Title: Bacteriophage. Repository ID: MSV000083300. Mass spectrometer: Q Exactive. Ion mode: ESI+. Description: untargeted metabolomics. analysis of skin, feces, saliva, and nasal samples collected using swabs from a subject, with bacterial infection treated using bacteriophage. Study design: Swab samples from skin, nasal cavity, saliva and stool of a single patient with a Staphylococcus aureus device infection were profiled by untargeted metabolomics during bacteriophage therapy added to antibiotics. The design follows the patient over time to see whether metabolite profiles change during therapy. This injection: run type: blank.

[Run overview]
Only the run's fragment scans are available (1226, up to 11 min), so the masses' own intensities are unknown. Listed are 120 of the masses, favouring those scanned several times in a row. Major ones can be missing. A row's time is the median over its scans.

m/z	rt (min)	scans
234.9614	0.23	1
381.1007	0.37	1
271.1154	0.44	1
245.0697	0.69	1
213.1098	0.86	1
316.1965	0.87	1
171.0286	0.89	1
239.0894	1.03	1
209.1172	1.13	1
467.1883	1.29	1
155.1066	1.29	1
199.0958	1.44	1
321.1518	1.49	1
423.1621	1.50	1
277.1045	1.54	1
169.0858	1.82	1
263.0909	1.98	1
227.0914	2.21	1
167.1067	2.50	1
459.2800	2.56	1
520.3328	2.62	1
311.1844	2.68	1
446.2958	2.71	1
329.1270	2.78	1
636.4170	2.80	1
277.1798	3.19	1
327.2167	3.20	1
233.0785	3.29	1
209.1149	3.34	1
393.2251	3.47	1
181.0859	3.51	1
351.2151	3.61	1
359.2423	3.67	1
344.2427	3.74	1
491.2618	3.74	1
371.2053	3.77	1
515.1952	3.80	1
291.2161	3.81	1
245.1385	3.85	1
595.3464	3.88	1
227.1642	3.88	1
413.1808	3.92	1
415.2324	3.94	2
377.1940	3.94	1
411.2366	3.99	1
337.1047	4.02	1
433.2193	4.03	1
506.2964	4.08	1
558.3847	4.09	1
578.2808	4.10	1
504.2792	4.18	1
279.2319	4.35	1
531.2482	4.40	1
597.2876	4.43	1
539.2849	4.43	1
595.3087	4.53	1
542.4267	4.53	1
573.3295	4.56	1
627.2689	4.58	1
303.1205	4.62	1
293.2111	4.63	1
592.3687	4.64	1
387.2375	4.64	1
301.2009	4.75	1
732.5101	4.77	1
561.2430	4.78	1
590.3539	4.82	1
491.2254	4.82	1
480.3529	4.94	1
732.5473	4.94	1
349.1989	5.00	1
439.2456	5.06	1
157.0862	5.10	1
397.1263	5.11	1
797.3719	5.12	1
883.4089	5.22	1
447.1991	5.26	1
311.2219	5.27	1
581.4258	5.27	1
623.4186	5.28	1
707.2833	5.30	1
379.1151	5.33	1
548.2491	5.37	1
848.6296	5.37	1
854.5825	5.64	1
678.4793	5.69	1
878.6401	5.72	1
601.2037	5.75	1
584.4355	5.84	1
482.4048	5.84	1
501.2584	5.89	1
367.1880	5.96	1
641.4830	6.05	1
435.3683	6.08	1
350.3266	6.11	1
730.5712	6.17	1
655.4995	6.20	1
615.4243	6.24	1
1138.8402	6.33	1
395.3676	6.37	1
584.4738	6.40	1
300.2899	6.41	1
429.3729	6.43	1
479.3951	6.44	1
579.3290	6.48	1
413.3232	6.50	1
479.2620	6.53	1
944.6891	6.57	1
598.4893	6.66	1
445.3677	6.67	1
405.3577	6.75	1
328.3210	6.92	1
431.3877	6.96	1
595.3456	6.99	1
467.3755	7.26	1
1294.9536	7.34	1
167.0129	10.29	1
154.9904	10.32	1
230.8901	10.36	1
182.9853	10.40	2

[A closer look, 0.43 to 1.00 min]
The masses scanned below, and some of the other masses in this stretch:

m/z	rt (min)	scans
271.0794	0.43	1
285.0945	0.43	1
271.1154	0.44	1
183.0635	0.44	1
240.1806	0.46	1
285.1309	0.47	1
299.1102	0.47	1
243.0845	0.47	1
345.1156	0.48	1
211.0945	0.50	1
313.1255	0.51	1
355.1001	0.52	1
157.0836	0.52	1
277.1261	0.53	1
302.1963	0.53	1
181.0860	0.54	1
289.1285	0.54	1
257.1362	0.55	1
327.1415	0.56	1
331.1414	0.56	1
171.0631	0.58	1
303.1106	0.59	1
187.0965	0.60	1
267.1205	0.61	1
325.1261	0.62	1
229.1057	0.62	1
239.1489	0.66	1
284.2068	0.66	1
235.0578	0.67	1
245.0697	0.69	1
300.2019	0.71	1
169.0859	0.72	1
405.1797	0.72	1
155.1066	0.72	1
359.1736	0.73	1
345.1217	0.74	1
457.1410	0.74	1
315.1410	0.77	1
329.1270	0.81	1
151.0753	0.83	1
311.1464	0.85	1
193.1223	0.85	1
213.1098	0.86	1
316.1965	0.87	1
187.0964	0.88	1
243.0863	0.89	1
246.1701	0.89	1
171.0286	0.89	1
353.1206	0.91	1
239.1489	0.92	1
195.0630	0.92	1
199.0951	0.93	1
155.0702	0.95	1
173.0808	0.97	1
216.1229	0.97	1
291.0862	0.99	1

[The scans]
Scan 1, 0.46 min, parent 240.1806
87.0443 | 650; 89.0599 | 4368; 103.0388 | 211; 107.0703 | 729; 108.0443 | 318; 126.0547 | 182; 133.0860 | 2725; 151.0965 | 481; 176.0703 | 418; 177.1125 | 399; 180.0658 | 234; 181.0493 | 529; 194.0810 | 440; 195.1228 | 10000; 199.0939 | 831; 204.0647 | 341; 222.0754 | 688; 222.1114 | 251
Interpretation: Ion C10H26NO5+, likely [M+NH4]+ of C10H22O5; structure open. Likely class: Organooxygen compounds.
Fragment ions: 87.0443: C4H7O2+; 89.0599: C4H9O2+; 107.0703: C4H11O3+ loss of C6H15NO2; 151.0965: C6H15O4+ loss of C4H11NO; 195.1228: C8H19O5+ loss of C2H7N
Candidates for C10H22O5 [M+NH4]+, with the chance of each: 3,6,9,12-Tetraoxatetradecan-1-ol, CCOCCOCCOCCOCCO, p=43%; other, p=57%

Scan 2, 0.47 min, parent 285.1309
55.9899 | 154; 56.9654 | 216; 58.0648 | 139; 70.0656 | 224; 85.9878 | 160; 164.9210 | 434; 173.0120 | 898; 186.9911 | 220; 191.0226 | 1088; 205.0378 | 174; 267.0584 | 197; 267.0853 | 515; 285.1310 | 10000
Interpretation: Fragments with one fitting formula: 70.0656 C4H8N+, 58.0648 C3H8N+. Formula: undetermined. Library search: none.

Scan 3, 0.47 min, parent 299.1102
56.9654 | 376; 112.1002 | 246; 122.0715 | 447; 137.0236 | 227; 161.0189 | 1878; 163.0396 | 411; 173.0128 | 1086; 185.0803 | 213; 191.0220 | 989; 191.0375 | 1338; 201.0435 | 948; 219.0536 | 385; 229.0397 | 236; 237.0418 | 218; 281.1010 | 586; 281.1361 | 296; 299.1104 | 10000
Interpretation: Tentative composition C12H20NaO7+. This ion alone may not settle the call.

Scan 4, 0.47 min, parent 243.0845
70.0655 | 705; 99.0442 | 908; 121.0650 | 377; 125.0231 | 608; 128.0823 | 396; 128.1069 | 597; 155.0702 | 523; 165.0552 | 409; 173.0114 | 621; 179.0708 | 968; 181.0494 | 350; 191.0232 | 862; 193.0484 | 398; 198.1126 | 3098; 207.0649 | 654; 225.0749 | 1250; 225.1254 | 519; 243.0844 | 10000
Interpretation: Mass differences fit H2O to 225.0749. Fragments with one fitting formula: 155.0702 C8H11O3+, 128.0823 C5H10N3O+, 125.0231 C6H5O3+, 99.0442 C5H7O2+, 70.0655 C4H8N+. Formula: undetermined. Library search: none.

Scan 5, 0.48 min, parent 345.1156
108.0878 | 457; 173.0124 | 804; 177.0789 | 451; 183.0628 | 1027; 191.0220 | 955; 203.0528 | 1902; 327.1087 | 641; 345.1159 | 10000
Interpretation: Tentative composition C13H22NaO9+.

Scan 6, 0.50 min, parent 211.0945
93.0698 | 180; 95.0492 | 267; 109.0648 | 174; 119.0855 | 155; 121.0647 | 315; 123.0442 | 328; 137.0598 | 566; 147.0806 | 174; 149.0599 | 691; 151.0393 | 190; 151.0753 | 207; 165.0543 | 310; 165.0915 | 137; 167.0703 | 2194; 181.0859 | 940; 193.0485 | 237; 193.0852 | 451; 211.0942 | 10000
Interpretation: Tentative composition C9H16NaO4+. This scan alone may not settle the call.

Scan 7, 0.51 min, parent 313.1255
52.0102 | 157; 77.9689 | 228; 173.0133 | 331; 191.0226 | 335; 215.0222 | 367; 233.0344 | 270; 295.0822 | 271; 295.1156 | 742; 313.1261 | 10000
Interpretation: Composition C13H22NaO7+; not identified further. This ion alone may not settle the call.

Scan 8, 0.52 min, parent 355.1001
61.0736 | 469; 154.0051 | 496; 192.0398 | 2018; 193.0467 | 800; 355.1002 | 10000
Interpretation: Ion C14H20NaO9+, likely [M+Na]+ of C14H20O9; structure open. Likely class: Organooxygen compounds.
Fragment ions: 192.0398: C8H9NaO4+•; 193.0467: C8H10NaO4+ loss of C6H10O5; 355.1002: C14H20NaO9+ (precursor)
Candidates for C14H20O9 [M+Na]+, with the chance of each: COc1ccc(O)c(OC2OC(CO)C(O)C(O)C2O)c1OC, p=28%; Koaburaside, COc1cc(OC2OC(CO)C(O)C(O)C2O)cc(OC)c1O, p=10%; COc1c(OC2OC(CO)C(O)C(O)C2O)ccc(CO)c1O, p=7%; other, p=55%

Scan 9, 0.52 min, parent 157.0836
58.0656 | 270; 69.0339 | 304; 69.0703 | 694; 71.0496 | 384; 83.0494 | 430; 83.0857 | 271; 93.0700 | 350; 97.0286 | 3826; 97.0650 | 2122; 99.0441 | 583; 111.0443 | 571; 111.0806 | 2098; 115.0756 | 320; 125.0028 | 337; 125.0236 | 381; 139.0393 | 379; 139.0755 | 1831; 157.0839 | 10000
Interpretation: Tentative composition C6H14NaO3+. This spectrum alone may not be enough to confirm it.

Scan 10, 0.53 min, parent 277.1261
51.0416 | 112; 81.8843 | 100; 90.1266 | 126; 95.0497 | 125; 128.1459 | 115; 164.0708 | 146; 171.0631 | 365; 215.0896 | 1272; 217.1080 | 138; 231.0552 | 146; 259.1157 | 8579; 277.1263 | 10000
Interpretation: Ion C10H22NaO7+, likely [M+Na]+ of C10H22O7; structure open.
Fragment ions: 171.0631: C6H12NaO4+ loss of C4H10O3; 215.0896: C8H16NaO5+ loss of C2H6O2; 259.1157: C10H20NaO6+ loss of H2O; 277.1263: C10H22NaO7+ (precursor)

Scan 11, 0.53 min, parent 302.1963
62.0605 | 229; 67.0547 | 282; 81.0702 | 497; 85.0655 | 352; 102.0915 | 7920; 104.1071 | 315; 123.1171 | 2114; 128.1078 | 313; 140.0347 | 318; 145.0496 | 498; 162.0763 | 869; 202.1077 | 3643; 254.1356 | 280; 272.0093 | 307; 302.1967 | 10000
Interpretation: [M+H]+ of C15H27NO5; a weak lead is CC1(C)CC(OC(=O)CCC(=O)O)CC(C)(C)N1CCO or something close to it.
Fragment ions: 81.0702: C6H9+; 85.0655: C5H9O+; 102.0915: C5H12NO+; 123.1171: C9H15+ loss of C6H13NO5; 140.0347: C6H6NO3+; 145.0496: C6H9O4+ loss of C9H19NO; 162.0763: C6H12NO4+ loss of C9H16O; 202.1077: C9H16NO4+ loss of C6H12O; 302.1967: C15H28NO5+ (precursor)

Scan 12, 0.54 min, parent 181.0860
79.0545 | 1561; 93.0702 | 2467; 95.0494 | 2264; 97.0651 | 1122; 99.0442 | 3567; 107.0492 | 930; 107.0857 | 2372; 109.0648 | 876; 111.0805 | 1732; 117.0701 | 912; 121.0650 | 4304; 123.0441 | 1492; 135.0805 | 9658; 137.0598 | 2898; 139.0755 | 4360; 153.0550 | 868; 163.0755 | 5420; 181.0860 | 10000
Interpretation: Composition C10H13O3+; not identified further.
Fragment ions: 79.0545: C6H7+ loss of C4H6O3; 93.0702: C7H9+ loss of C3H4O3; 95.0494: C6H7O+ loss of C4H6O2; 97.0651: C6H9O+ loss of C4H4O2; 99.0442: C5H7O2+ loss of C5H6O; 107.0492: C7H7O+ loss of C3H6O2; 107.0857: C8H11+ loss of C2H2O3; 109.0648: C7H9O+ loss of C3H4O2; 111.0805: C7H11O+ loss of C3H2O2; 117.0701: C9H9+ loss of CH2O2 + H2O; 121.0650: C8H9O+ loss of C2H4O2; 123.0441: C7H7O2+ loss of C3H6O; 135.0805: C9H11O+ loss of CH2O2; 137.0598: C8H9O2+ loss of C2H4O; 139.0755: C8H11O2+ loss of C2H2O; 153.0550: C8H9O3+ loss of C2H4; 163.0755: C10H11O2+ loss of H2O; 181.0860: C10H13O3+ (precursor)

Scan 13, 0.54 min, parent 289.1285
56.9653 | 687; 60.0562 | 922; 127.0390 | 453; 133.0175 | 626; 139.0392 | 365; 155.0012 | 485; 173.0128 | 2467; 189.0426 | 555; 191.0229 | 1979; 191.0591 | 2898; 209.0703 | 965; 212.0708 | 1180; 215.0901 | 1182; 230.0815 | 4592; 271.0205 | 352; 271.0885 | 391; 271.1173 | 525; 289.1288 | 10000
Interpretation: Mass differences fit H2O to 271.1173. Fragments with one fitting formula: 139.0392 C7H7O3+, 127.0390 C6H7O3+. Formula: undetermined. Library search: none.

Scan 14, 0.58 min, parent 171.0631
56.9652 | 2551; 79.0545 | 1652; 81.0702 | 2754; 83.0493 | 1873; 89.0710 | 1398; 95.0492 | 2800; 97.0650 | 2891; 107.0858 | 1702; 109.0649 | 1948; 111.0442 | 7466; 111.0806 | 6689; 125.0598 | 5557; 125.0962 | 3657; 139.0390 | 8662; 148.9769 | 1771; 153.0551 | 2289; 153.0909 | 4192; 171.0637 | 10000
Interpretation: Tentative composition C6H12NaO4+. This spectrum alone may not be enough to confirm it.

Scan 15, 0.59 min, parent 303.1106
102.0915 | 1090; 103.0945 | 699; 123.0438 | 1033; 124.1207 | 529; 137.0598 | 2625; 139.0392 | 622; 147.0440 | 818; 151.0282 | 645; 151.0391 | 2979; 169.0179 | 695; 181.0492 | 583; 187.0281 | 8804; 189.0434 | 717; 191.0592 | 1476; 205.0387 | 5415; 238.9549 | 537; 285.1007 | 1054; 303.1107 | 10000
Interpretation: Mass differences fit H2O to 285.1007. Fragments with one fitting formula: 139.0392 C7H7O3+, 123.0438 C7H7O2+, 102.0915 C5H12NO+. Formula: undetermined. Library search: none.

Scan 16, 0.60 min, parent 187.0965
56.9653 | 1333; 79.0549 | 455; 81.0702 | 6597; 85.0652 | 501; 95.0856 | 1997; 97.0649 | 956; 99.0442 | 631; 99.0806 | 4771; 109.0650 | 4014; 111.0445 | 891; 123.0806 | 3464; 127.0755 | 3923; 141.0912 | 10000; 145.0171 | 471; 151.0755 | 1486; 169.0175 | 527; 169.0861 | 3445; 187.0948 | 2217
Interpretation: Ion C9H15O4+, likely [M+H]+ of C9H14O4; structure open.
Fragment ions: 79.0549: C6H7+ loss of C3H8O4; 81.0702: C6H9+ loss of C3H6O4; 85.0652: C5H9O+ loss of C4H6O3; 95.0856: C7H11+ loss of C2H4O4; 97.0649: C6H9O+ loss of C3H6O3; 99.0442: C5H7O2+ loss of C4H8O2; 99.0806: C6H11O+ loss of C3H4O3; 109.0650: C7H9O+ loss of C2H6O3; 111.0445: C6H7O2+ loss of C3H8O2; 123.0806: C8H11O+ loss of CH2O2 + H2O; 127.0755: C7H11O2+ loss of C2H4O2; 141.0912: C8H13O2+ loss of CH2O2; 151.0755: C9H11O2+ loss of 2 H2O; 169.0861: C9H13O3+ loss of H2O; 187.0948: C9H15O4+ (precursor)

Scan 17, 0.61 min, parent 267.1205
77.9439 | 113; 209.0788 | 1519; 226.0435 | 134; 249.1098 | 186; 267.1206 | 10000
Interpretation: Composition C12H20NaO5+; not identified further.
Fragment ions: 209.0788: C9H14NaO4+ loss of C3H6O; 249.1098: C12H18NaO4+ loss of H2O; 267.1206: C12H20NaO5+ (precursor)

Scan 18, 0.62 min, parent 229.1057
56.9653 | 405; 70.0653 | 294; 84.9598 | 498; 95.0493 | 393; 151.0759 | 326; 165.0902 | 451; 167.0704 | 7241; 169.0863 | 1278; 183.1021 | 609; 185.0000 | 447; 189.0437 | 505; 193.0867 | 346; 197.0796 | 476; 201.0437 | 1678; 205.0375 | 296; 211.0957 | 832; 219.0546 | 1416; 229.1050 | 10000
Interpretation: Mass differences fit H2O to 211.0957. Fragments with one fitting formula: 169.0863 C9H13O3+, 95.0493 C6H7O+. Formula: undetermined. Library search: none.

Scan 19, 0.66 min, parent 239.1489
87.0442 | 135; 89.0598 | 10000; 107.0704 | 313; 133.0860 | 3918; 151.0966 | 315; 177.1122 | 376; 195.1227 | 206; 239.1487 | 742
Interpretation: Composition C10H23O6+; not identified further. May be an in-source fragment.
Fragment ions: 89.0598: C4H9O2+ loss of C6H14O4; 133.0860: C6H13O3+ loss of C4H10O3; 239.1487: C10H23O6+ (precursor)

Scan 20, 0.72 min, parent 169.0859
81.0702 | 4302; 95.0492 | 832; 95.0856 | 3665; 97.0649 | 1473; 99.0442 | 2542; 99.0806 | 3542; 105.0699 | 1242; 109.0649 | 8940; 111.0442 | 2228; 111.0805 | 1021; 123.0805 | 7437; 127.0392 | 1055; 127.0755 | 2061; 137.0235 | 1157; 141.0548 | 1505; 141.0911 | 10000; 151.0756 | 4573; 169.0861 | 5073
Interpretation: Composition C9H13O3+; not identified further.
Fragment ions: 81.0702: C6H9+ loss of C3H4O3; 95.0492: C6H7O+ loss of C3H6O2; 95.0856: C7H11+ loss of C2H2O3; 97.0649: C6H9O+ loss of C3H4O2; 99.0442: C5H7O2+ loss of C4H6O; 99.0806: C6H11O+ loss of C3H2O2; 105.0699: C8H9+ loss of CH2O2 + H2O; 109.0649: C7H9O+ loss of C2H4O2; 111.0442: C6H7O2+ loss of C3H6O; 111.0805: C7H11O+ loss of C2H2O2; 123.0805: C8H11O+ loss of CH2O2; 127.0392: C6H7O3+ loss of C3H6; 127.0755: C7H11O2+ loss of C2H2O; 141.0548: C7H9O3+ loss of C2H4; 141.0911: C8H13O2+ loss of CO; 151.0756: C9H11O2+ loss of H2O; 169.0861: C9H13O3+ (precursor)
Candidates for C9H12O3 [M+H]+, with the chance of each: 3-methyl-2-(3-oxobutyl)-2H-furan-5-one, CC(=O)CCC1OC(=O)C=C1C, p=18%; Epoxyoxophorone, CC1(C)CC(=O)C2OC2(C)C1=O, p=4%; 2-(3-oxobutyl)cyclopentane-1,3-dione, CC(=O)CCC1C(=O)CCC1=O, p=3%; CC(=O)CCC1=C(C)COC1=O (in silico), p=3%; other, p=72%

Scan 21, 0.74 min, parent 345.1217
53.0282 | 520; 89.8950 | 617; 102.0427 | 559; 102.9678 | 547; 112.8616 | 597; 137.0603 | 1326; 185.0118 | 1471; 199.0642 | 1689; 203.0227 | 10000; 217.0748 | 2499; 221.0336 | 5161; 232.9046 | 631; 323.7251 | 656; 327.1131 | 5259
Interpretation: Mass differences fit C6H10O4 to 199.0642. Ranked ion formulas (unconfirmed): C12H27O7P2+, score 0.59. The first would be C12H26O7P2 as [M+H]+. Assuming C12H27O7P2+: fragments: 327.1131 C12H25O6P2+, 221.0336 C4H15O6P2+, 217.0748 C6H19O4P2+, 203.0227 C4H13O5P2+, 199.0642 C6H17O3P2+, 137.0603 C8H9O2+. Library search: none.

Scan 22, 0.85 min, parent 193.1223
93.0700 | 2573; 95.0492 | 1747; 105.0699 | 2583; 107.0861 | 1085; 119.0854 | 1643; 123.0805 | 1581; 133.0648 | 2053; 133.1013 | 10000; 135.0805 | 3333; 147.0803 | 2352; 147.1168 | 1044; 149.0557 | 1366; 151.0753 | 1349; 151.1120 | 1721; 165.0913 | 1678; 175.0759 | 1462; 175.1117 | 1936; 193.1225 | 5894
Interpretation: Composition C12H17O2+; not identified further.
Fragment ions: 93.0700: C7H9+ loss of C5H8O2; 95.0492: C6H7O+ loss of C6H10O; 105.0699: C8H9+ loss of C4H8O2; 107.0861: C8H11+ loss of C4H6O2; 119.0854: C9H11+ loss of C3H6O2; 123.0805: C8H11O+ loss of C4H6O; 133.0648: C9H9O+ loss of C3H8O; 133.1013: C10H13+ loss of C2H4O2; 135.0805: C9H11O+ loss of C3H6O; 147.0803: C10H11O+ loss of C2H6O; 147.1168: C11H15+ loss of CH2O2; 151.0753: C9H11O2+ loss of C3H6; 151.1120: C10H15O+ loss of C2H2O; 165.0913: C10H13O2+ loss of C2H4; 175.1117: C12H15O+ loss of H2O; 193.1225: C12H17O2+ (precursor)
Candidates for C12H18O3 [M+H-H2O]+, with the chance of each: Jasmonic acid, CCC=CCC1C(=O)CCC1CC(=O)O, p=11%; other, p=89%

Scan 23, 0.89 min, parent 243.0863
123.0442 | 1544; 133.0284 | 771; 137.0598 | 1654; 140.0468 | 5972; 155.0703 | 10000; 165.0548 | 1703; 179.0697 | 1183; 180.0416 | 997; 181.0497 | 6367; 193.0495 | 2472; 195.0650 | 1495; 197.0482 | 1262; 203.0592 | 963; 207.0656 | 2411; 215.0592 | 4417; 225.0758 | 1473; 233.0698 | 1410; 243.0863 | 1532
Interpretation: Ion C11H15O6+, likely [M+H]+ of C11H14O6; structure open. Likely class: Organooxygen compounds.
Fragment ions: 123.0442: C7H7O2+ loss of C4H8O4; 133.0284: C8H5O2+; 137.0598: C8H9O2+ loss of C3H6O4; 140.0468: C7H8O3+•; 155.0703: C8H11O3+ loss of C3H4O3; 165.0548: C9H9O3+ loss of C2H6O3; 179.0697: C10H11O3+ loss of CH2O2 + H2O; 181.0497: C9H9O4+ loss of C2H6O2; 193.0495: C10H9O4+; 195.0650: C10H11O4+ loss of CH4O2; 207.0656: C11H11O4+ loss of 2 H2O; 225.0758: C11H13O5+ loss of H2O; 243.0863: C11H15O6+ (precursor)
Candidates for C11H14O6 [M+H]+, with the chance of each: 2,3-dihydroxy-1-(4-hydroxy-3,5-dimethoxyphenyl)propan-1-one, COc1cc(C(=O)C(O)CO)cc(OC)c1O, p=48%; methyl 2-hydroxy-2-(4-hydroxy-3,5-dimethoxyphenyl)acetate, COC(=O)C(O)c1cc(OC)c(O)c(OC)c1, p=4%; other, p=48%

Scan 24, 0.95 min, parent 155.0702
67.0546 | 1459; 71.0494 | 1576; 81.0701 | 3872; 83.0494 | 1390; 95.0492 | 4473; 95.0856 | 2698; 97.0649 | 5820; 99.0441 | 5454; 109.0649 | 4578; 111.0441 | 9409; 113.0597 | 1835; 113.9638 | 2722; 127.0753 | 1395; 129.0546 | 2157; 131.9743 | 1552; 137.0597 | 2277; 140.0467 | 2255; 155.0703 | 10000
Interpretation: Composition C8H11O3+; not identified further.
Fragment ions: 67.0546: C5H7+ loss of C3H4O3; 71.0494: C4H7O+ loss of C4H4O2; 81.0701: C6H9+ loss of C2H2O3; 83.0494: C5H7O+ loss of C3H4O2; 95.0492: C6H7O+ loss of C2H4O2; 97.0649: C6H9O+ loss of C2H2O2; 99.0441: C5H7O2+ loss of C3H4O; 109.0649: C7H9O+ loss of CH2O2; 111.0441: C6H7O2+ loss of C2H4O; 113.0597: C6H9O2+ loss of C2H2O; 127.0753: C7H11O2+ loss of CO; 129.0546: C6H9O3+ loss of C2H2; 137.0597: C8H9O2+ loss of H2O; 140.0467: C7H8O3+•; 155.0703: C8H11O3+ (precursor)

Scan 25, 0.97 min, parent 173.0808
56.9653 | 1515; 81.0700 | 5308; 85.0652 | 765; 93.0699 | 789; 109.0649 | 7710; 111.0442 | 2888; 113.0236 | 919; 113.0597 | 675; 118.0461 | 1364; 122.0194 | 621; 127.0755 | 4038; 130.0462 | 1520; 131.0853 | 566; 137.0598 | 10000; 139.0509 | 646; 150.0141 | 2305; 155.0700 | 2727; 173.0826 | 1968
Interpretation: Composition C8H13O4+; not identified further.
Fragment ions: 81.0700: C6H9+ loss of C2H4O4; 85.0652: C5H9O+ loss of C3H4O3; 93.0699: C7H9+ loss of CH4O4; 109.0649: C7H9O+ loss of CH2O2 + H2O; 111.0442: C6H7O2+ loss of C2H6O2; 113.0236: C5H5O3+ loss of C3H8O; 113.0597: C6H9O2+ loss of C2H4O2; 127.0755: C7H11O2+ loss of CH2O2; 137.0598: C8H9O2+ loss of 2 H2O; 155.0700: C8H11O3+ loss of H2O; 173.0826: C8H13O4+ (precursor)

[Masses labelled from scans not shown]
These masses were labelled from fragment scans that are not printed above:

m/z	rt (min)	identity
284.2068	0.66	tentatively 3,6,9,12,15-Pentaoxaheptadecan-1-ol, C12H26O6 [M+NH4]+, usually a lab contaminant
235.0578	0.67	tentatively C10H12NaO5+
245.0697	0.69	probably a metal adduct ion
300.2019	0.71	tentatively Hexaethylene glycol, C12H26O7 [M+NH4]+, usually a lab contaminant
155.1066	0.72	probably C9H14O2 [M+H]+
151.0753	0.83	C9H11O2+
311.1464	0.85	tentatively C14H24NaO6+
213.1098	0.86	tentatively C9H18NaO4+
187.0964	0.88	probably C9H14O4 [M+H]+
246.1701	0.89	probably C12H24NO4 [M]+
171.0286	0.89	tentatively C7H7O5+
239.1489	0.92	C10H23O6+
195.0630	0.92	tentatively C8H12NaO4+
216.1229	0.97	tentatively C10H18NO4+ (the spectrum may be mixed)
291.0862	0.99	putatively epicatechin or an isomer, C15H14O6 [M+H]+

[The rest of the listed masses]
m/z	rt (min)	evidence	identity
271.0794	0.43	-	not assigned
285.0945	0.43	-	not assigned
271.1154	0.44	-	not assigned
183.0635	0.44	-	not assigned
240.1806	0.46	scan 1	probably C10H22O5 [M+NH4]+
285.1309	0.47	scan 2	not assigned
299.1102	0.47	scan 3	tentatively C12H20NaO7+
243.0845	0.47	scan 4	not assigned
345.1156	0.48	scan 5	tentatively C13H22NaO9+
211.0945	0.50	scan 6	tentatively C9H16NaO4+
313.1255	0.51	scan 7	probably C13H22NaO7+
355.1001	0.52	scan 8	probably C14H20O9 [M+Na]+
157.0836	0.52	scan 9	tentatively C6H14NaO3+
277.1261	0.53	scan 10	probably C10H22O7 [M+Na]+
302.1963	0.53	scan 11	tentatively CC1(C)CC(OC(=O)CCC(=O)O)CC(C)(C)N1CCO or an isomer, C15H27NO5 [M+H]+, usually a lab contaminant
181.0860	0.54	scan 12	C10H13O3+
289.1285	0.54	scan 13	not assigned
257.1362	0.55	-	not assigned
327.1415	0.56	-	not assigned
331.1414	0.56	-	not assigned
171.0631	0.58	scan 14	tentatively C6H12NaO4+
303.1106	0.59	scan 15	not assigned
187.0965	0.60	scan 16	probably C9H14O4 [M+H]+
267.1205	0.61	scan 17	C12H20NaO5+
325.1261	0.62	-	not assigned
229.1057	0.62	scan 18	not assigned
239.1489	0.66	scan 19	C10H23O6+
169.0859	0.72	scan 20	C9H13O3+
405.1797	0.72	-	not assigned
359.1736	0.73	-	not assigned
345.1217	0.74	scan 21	not assigned
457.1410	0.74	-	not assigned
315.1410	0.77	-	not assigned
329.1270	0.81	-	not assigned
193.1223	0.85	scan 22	C12H17O2+
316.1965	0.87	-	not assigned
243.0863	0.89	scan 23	probably C11H14O6 [M+H]+
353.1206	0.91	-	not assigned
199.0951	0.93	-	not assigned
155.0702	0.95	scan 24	C8H11O3+
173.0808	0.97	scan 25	C8H13O4+